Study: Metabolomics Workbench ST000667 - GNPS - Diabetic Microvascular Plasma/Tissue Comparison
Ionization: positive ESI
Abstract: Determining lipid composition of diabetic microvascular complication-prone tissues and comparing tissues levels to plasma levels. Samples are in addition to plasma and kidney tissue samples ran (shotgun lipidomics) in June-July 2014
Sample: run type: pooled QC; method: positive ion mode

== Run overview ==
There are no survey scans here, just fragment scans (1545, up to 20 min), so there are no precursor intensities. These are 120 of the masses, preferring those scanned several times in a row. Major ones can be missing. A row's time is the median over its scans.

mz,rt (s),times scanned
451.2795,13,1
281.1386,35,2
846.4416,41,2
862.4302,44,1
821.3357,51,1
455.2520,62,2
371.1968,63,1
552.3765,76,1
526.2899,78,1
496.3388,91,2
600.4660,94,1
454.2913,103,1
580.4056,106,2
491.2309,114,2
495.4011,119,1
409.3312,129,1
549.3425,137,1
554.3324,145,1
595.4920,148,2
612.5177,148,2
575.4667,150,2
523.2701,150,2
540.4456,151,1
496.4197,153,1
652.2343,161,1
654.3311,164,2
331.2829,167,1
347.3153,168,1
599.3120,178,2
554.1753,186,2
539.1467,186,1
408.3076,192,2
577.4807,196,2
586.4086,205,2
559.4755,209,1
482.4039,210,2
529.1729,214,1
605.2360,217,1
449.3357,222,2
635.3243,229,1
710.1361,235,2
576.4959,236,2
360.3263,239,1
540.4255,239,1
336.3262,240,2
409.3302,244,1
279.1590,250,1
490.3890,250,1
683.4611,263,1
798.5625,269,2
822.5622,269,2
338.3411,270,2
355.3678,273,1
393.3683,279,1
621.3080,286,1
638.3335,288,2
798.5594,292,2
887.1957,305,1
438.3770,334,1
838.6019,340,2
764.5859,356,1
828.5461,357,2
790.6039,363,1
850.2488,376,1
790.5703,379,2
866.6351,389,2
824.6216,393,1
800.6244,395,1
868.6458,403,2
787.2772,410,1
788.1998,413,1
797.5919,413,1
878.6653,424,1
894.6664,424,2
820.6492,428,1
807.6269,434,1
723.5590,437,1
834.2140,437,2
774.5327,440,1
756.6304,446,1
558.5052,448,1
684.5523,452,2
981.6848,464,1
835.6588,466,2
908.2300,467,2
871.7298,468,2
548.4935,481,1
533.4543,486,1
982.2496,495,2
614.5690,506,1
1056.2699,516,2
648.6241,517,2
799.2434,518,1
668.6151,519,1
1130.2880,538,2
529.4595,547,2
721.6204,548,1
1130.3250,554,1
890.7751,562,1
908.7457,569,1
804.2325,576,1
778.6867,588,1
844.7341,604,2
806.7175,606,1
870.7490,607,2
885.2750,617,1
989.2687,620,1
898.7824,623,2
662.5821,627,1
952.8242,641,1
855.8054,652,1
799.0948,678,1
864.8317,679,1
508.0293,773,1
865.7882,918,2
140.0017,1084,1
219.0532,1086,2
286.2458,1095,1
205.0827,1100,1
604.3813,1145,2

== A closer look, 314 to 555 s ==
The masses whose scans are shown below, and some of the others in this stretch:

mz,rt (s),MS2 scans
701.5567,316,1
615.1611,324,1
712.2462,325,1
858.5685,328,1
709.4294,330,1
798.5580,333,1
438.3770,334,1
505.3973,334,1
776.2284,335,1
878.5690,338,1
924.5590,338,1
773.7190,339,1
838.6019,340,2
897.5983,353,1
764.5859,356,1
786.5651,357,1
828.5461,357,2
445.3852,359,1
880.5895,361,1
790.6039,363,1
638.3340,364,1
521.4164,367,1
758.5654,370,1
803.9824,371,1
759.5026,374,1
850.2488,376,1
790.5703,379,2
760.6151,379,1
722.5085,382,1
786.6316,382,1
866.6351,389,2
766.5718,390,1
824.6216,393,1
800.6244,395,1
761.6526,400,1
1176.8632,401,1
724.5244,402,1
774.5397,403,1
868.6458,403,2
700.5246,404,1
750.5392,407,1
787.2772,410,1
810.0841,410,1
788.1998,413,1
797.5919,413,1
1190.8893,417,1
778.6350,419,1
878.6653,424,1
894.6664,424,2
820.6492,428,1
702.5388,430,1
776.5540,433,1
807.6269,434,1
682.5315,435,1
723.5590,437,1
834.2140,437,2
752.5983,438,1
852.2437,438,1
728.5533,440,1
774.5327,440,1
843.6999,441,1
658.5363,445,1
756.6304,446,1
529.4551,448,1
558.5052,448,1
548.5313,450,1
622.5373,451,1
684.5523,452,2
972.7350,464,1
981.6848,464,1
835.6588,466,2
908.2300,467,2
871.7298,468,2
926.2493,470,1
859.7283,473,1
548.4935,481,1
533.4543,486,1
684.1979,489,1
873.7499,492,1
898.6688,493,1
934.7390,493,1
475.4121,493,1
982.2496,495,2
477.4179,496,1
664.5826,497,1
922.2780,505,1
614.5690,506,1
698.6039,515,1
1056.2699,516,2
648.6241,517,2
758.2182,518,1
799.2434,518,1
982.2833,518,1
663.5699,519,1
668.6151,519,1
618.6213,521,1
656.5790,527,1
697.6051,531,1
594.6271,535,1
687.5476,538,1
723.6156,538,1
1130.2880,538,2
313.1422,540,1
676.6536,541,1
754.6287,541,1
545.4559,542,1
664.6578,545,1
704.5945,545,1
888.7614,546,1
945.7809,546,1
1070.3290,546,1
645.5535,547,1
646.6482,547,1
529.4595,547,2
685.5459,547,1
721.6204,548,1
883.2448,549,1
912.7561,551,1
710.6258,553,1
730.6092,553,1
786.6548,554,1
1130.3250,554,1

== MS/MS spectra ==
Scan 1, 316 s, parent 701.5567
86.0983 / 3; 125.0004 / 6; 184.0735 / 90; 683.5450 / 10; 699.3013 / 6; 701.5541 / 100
[M+H]+ of SM 34:2;O2, C39H77N2O6P (rule-based lipid annotation).
Peaks:
- m/z 125.0004 C2H6O4P+
- m/z 184.0735 C5H15NO4P+
- m/z 701.5541 C39H78N2O6P+ (precursor)

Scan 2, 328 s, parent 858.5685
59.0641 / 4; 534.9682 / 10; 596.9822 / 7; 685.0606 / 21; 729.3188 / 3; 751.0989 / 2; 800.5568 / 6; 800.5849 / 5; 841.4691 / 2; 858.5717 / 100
Best ion formula, uncertain: C50H76N5O7+. This ion alone may not settle the call.

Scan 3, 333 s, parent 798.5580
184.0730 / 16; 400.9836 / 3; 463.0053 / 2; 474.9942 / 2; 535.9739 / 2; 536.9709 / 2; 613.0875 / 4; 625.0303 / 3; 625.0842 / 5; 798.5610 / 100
C44H81NO9P+; most likely C44H80NO9P as [M+H]+. No structure assigned.

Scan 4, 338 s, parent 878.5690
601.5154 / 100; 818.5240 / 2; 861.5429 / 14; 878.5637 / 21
Level 3: PI 36:3 | C45H81O13P | [M+NH4]+.

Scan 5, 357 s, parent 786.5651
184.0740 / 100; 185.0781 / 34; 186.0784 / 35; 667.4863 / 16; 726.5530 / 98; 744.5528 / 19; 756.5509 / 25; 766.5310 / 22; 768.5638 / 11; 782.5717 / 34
Precursor loses H2O to 768.5638, C2H4O2 to 726.5530.

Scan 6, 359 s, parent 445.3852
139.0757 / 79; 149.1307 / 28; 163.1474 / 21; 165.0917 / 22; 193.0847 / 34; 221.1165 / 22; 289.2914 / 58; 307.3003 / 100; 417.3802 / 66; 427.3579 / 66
No confident match or formula.

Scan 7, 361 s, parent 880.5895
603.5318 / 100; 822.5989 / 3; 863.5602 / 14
C45H87NO13P+; most likely C45H83O13P as [M+NH4]+. No structure assigned. (p = 1.00) Class: Glycerophospholipids.

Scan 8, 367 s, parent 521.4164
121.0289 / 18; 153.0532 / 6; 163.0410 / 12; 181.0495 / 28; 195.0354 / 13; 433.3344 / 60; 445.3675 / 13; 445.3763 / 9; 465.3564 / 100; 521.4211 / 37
Precursor loses C4H8 to 465.3564. Candidate ion formulas, none certain: C32H57O5+, score 0.76. The first would be C32H56O5 as [M+H]+. Assuming C32H57O5+: assigned product ions: 465.3564 C28H49O5+, 445.3675 C29H49O3+, 433.3344 C27H45O4+, 181.0495 C9H9O4+, 121.0289 C7H5O2+.

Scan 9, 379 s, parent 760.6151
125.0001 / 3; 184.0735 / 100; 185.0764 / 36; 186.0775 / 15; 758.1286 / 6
[M+H]+ of PC O-35:1, C43H86NO7P (rule-based lipid annotation).
Peaks:
- m/z 184.0735 C5H15NO4P+

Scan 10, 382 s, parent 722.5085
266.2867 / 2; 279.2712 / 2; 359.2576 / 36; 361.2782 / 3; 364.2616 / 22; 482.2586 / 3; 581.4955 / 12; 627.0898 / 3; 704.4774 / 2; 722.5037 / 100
[M+H]+ of C41H72NO7P. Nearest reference: PE O-36:6; the fit is partial.
Peaks:
- m/z 266.2867 C18H36N+
- m/z 359.2576 C23H35O3+
- m/z 364.2616 C18H39NO4P+

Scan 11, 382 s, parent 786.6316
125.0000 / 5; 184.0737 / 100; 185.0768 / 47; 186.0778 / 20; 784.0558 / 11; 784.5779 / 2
Level 4: C45H89NO7P+.
Peaks:
- m/z 125.0000 C2H6O4P+
- m/z 184.0737 C5H15NO4P+

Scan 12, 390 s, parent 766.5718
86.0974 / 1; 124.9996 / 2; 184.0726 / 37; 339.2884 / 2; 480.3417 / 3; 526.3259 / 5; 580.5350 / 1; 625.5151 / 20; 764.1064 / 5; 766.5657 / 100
Level 3: PC O-36:5 | C44H80NO7P | [M+H]+.
Peaks:
- m/z 124.9996 C2H6O4P+
- m/z 339.2884 C21H39O3+

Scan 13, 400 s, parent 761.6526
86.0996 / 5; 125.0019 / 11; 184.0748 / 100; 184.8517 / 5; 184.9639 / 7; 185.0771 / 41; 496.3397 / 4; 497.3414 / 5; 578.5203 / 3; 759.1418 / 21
Lipid: SM 38:0;O2 (C43H89N2O6P, [M+H]+).
Peaks:
- m/z 184.0748 C5H15NO4P+

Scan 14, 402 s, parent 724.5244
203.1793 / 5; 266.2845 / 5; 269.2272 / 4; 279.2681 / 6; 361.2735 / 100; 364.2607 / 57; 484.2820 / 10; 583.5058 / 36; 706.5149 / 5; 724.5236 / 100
[M+H]+ of PE O-36:5, C41H74NO7P; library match, given at the level the spectrum supports. Only the total of carbons and double bonds is known.
Peaks:
- m/z 203.1793 C15H23+
- m/z 266.2845 C18H36N+
- m/z 269.2272 C20H29+
- m/z 279.2681 C19H35O+
- m/z 361.2735 C23H37O3+
- m/z 364.2607 C18H39NO4P+
- m/z 484.2820 C25H43NO6P+
- m/z 706.5149 C41H73NO6P+ (loss of H2O)
- m/z 724.5236 C41H75NO7P+ (precursor)

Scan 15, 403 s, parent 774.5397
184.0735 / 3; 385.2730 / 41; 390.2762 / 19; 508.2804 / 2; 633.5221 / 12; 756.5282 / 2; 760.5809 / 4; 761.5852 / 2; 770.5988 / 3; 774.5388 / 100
The ion is best explained as C45H77NO7P+.
Peaks:
- m/z 184.0735 C5H15NO4P+
- m/z 390.2762 C20H41NO4P+
- m/z 774.5388 C45H77NO7P+ (precursor)

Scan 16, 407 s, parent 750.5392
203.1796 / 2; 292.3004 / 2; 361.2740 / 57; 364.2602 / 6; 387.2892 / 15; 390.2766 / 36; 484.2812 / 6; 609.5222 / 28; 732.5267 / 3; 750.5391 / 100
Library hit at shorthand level: PE O-38:6 | C43H76NO7P | [M+H]+.
Peaks:
- m/z 203.1796 C15H23+
- m/z 292.3004 C20H38N+
- m/z 361.2740 C23H37O3+
- m/z 364.2602 C18H39NO4P+
- m/z 387.2892 C25H39O3+
- m/z 390.2766 C20H41NO4P+
- m/z 484.2812 C25H43NO6P+
- m/z 750.5391 C43H77NO7P+ (precursor)

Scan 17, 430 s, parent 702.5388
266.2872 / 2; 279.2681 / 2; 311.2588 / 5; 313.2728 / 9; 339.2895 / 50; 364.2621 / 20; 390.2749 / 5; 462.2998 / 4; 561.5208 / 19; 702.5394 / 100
Level 3: C39H76NO7P | [M+H]+ | PE O-34:2 or isomer.
Peaks:
- m/z 311.2588 C19H35O3+
- m/z 313.2728 C19H37O3+
- m/z 339.2895 C21H39O3+
- m/z 364.2621 C18H39NO4P+
- m/z 702.5394 C39H77NO7P+ (precursor)

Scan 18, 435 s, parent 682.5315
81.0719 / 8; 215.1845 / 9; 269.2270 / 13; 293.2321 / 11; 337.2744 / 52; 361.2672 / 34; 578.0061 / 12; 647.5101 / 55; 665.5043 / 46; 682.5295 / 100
Not annotated.

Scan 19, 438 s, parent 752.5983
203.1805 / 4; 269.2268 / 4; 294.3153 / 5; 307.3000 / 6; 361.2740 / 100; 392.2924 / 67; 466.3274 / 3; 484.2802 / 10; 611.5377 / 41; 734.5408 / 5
Candidate ion formulas, none certain: C44H82NO8+, score 0.67. The first would be C44H81NO8 as [M+H]+. Assuming C44H82NO8+: assigned product ions: 611.5377 C41H71O3+, 361.2740 C23H37O3+, 307.3000 C21H39O+, 294.3153 C20H40N+, 203.1805 C15H23+.

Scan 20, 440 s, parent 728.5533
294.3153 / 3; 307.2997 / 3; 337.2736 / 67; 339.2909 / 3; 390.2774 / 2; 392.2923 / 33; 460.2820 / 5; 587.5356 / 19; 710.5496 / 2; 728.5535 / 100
PE O-36:3, C41H78NO7P, [M+H]+ (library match).
Peaks:
- m/z 294.3153 C20H40N+
- m/z 337.2736 C21H37O3+
- m/z 392.2923 C20H43NO4P+
- m/z 710.5496 C41H77NO6P+ (loss of H2O)
- m/z 728.5535 C41H79NO7P+ (precursor)

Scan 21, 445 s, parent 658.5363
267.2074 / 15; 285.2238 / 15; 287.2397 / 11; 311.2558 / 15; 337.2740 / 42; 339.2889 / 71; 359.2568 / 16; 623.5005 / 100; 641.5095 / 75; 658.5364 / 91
C39H73NNaO5+ fits the precursor's mass; [M+Na]+ of C39H73NO5. Structure not assigned.
Peaks:
- m/z 285.2238 C20H29O+
- m/z 287.2397 C20H31O+
- m/z 311.2558 C17H36NaO3+
- m/z 359.2568 C21H36NaO3+
- m/z 641.5095 C39H70NaO5+ (loss of NH3)
- m/z 658.5364 C39H73NNaO5+ (precursor)

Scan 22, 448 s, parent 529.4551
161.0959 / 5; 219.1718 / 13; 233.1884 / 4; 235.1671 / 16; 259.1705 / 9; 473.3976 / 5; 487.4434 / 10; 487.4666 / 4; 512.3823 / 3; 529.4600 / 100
Precursor loses C4H8 to 473.3976.

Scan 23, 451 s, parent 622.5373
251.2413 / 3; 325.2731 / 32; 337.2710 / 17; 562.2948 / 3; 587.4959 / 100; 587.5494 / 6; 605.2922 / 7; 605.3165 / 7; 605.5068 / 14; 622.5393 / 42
Composition C38H72NO5+; not identified further.

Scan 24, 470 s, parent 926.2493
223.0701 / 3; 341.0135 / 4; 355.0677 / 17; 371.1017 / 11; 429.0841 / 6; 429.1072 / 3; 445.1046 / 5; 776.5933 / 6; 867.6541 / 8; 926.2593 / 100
Likely siloxane background ion. A better scan would help confirm this. (p = 0.93)

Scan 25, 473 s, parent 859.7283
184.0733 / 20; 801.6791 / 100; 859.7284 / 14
Best ion formula, uncertain: C49H100N2O7P+. This ion alone may not settle the call. (p = 0.56).
Peaks:
- m/z 184.0733 C5H15NO4P+
- m/z 801.6791 C47H94O7P+ (loss of C2H6N2)
- m/z 859.7284 C49H100N2O7P+ (precursor)

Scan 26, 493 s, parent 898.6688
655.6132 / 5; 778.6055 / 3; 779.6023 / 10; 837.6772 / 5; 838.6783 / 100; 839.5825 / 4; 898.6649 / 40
Best ion formula, uncertain: C52H93NNaO9+. This ion alone may not settle the call. (p = 0.53)

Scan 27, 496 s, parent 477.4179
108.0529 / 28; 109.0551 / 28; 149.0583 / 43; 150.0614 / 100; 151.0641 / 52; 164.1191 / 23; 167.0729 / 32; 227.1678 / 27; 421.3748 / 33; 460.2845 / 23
Best ion formula, uncertain: C31H55O3+. The selected precursor is its M+2 isotope peak.

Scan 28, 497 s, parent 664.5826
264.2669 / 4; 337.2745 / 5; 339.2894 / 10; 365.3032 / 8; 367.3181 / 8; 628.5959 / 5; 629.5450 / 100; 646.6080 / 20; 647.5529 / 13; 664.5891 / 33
Composition C41H78NO5+; not identified further. A better scan would help confirm this.

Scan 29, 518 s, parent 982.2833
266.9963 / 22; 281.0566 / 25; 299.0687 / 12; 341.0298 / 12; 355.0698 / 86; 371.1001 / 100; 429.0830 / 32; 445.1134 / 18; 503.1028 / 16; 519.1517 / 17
Likely siloxane background ion. (p = 0.95)

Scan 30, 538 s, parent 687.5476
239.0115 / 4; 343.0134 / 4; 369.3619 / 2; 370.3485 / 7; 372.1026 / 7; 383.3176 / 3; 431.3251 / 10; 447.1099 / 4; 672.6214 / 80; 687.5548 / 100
Best ion formula, uncertain: C41H76NaO6+. This ion alone may not settle the call.

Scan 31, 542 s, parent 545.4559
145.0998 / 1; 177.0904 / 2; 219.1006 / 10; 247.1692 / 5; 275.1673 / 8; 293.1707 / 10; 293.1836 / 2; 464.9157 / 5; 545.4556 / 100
Best ion formula, uncertain: C35H61O4+. A better scan would help confirm this.

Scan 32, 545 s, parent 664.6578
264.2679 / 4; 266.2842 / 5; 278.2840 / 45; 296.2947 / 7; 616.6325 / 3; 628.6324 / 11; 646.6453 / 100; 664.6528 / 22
Best ion formula, uncertain: C43H86NO3+. A better scan would help confirm this.

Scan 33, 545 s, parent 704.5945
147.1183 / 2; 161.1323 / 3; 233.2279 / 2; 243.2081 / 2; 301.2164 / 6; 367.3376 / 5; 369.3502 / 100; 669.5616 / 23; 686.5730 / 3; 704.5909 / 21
Composition C47H78NO3+; not identified further.

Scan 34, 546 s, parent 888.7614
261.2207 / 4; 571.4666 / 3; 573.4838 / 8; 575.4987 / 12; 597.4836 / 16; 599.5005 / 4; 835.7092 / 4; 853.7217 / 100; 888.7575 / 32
Composition C55H102NO7+; not identified further. A better scan would help confirm this.

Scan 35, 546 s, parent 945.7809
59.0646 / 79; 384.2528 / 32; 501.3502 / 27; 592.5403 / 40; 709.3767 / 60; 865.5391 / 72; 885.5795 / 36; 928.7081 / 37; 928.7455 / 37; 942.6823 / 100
Best ion formula, uncertain: C57H105N2O8+. This ion alone may not settle the call.

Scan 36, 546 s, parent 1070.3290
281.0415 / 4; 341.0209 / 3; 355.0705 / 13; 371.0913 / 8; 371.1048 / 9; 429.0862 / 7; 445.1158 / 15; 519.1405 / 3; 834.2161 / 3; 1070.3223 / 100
Likely siloxane background ion. (p = 0.95)

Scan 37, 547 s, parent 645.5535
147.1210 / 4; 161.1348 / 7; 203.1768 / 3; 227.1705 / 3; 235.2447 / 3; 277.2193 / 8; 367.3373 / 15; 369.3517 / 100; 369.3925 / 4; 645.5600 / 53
Tentatively the lipid CE 18:4 (C45H72O2, [M+H]+). (p = 0.59).
Peaks:
- m/z 367.3373 C27H43+
- m/z 369.3517 C27H45+
- m/z 645.5600 C45H73O2+ (precursor)

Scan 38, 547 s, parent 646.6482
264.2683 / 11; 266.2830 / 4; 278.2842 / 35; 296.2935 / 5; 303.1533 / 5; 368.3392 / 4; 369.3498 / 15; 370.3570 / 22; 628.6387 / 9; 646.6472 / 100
Best ion formula, uncertain: C43H84NO2+. A better scan would help confirm this. (p = 0.71).
Peaks:
- m/z 264.2683 C18H34N+
- m/z 278.2842 C19H36N+
- m/z 628.6387 C43H82NO+ (loss of H2O)
- m/z 646.6472 C43H84NO2+ (precursor)

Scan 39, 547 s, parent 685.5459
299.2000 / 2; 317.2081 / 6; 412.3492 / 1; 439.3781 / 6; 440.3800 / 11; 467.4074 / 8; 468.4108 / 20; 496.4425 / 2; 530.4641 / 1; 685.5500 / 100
Best ion formula, uncertain: C45H74NaO3+. This ion alone may not settle the call.

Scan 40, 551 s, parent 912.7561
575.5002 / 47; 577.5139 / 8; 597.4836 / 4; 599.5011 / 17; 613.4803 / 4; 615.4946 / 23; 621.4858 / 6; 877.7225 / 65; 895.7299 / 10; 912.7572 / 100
Best ion formula, uncertain: C57H100NO7+. The selected precursor is its M+2 isotope peak.

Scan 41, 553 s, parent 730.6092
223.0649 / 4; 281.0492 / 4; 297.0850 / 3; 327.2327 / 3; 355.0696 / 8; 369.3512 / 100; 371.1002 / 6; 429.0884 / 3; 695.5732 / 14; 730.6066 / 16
Likely the lipid CE 22:6;O (C49H76O3, [M+NH4]+). (p = 0.83).
Peaks:
- m/z 369.3512 C27H45+

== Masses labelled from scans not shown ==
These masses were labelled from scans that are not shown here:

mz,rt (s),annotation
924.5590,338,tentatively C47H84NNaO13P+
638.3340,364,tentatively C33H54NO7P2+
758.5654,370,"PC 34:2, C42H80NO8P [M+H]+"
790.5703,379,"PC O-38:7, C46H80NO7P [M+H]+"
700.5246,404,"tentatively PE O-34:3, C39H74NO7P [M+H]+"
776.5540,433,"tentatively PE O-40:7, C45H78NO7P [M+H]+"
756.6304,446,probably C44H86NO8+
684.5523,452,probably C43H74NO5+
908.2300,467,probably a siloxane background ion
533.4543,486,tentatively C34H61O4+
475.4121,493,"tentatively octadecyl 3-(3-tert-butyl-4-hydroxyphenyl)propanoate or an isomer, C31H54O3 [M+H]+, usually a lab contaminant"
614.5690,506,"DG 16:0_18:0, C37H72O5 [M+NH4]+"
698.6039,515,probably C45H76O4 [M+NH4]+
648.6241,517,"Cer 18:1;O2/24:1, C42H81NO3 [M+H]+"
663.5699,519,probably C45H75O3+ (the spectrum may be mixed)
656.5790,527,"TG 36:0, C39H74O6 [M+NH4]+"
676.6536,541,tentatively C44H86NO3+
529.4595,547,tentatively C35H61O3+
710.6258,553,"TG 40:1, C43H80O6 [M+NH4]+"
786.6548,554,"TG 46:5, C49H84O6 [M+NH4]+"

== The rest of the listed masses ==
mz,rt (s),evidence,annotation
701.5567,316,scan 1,"SM 34:2;O2, C39H77N2O6P [M+H]+"
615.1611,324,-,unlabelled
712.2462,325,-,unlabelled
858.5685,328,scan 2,tentatively C50H76N5O7+
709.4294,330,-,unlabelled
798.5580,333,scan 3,probably C44H80NO9P [M+H]+
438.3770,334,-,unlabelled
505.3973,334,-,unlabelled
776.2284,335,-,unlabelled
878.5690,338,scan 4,"PI 36:3, C45H81O13P [M+NH4]+"
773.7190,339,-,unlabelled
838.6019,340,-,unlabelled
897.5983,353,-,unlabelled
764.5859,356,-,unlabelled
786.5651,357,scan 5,unlabelled
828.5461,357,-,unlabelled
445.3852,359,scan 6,unlabelled
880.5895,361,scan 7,probably C45H83O13P [M+NH4]+
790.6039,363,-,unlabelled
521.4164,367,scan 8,unlabelled
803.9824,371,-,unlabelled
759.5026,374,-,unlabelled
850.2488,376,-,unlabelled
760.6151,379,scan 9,"PC O-35:1, C43H86NO7P [M+H]+"
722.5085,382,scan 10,"tentatively PE O-36:6 or an isomer, C41H72NO7P [M+H]+"
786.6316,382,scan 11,C45H89NO7P+
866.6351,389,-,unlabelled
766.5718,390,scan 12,"PC O-36:5, C44H80NO7P [M+H]+"
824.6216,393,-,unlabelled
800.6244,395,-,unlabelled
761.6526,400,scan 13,"SM 38:0;O2, C43H89N2O6P [M+H]+"
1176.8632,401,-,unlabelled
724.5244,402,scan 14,"putatively PE O-36:5, C41H74NO7P [M+H]+"
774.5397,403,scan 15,C45H77NO7P+
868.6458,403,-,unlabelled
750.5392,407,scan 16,"putatively PE O-38:6, C43H76NO7P [M+H]+"
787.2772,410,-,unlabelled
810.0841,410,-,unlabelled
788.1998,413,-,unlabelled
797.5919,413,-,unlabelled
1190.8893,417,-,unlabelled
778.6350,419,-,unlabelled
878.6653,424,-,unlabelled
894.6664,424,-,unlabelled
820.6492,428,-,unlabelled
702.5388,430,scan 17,"tentatively PE O-34:2 or an isomer, C39H76NO7P [M+H]+"
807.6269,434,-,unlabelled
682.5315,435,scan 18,unlabelled
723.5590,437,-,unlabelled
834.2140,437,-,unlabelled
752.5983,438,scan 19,unlabelled
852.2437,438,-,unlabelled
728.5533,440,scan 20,"putatively PE O-36:3, C41H78NO7P [M+H]+"
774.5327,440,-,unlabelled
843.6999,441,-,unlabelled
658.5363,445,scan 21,probably C39H73NO5 [M+Na]+
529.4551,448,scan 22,unlabelled
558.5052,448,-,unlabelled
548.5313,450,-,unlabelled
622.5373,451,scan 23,probably C38H72NO5+
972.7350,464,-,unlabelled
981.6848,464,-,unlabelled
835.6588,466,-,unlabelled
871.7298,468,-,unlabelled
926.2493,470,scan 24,probably a siloxane background ion
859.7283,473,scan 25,tentatively C49H100N2O7P+
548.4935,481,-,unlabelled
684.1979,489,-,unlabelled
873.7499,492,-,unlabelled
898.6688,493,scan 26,tentatively C52H93NNaO9+
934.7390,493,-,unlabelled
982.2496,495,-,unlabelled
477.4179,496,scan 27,perhaps an isotope peak of C31H55O3+
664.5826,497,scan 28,probably C41H78NO5+
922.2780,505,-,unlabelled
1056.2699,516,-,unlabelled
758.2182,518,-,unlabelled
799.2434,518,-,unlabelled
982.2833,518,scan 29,probably a siloxane background ion
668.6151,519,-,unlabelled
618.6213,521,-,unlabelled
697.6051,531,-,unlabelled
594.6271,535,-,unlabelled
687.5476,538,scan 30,tentatively C41H76NaO6+
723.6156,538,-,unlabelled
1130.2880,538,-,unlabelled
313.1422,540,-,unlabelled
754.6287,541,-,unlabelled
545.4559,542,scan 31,tentatively C35H61O4+
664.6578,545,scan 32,tentatively C43H86NO3+
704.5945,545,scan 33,probably C47H78NO3+
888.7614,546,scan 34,probably C55H102NO7+
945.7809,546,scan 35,tentatively C57H105N2O8+
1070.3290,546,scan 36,probably a siloxane background ion
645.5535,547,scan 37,"tentatively CE 18:4, C45H72O2 [M+H]+"
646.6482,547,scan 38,tentatively C43H84NO2+
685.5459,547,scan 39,tentatively C45H74NaO3+
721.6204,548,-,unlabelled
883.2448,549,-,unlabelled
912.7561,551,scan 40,perhaps an isotope peak of C57H100NO7+
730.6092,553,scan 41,"likely CE 22:6;O, C49H76O3 [M+NH4]+"
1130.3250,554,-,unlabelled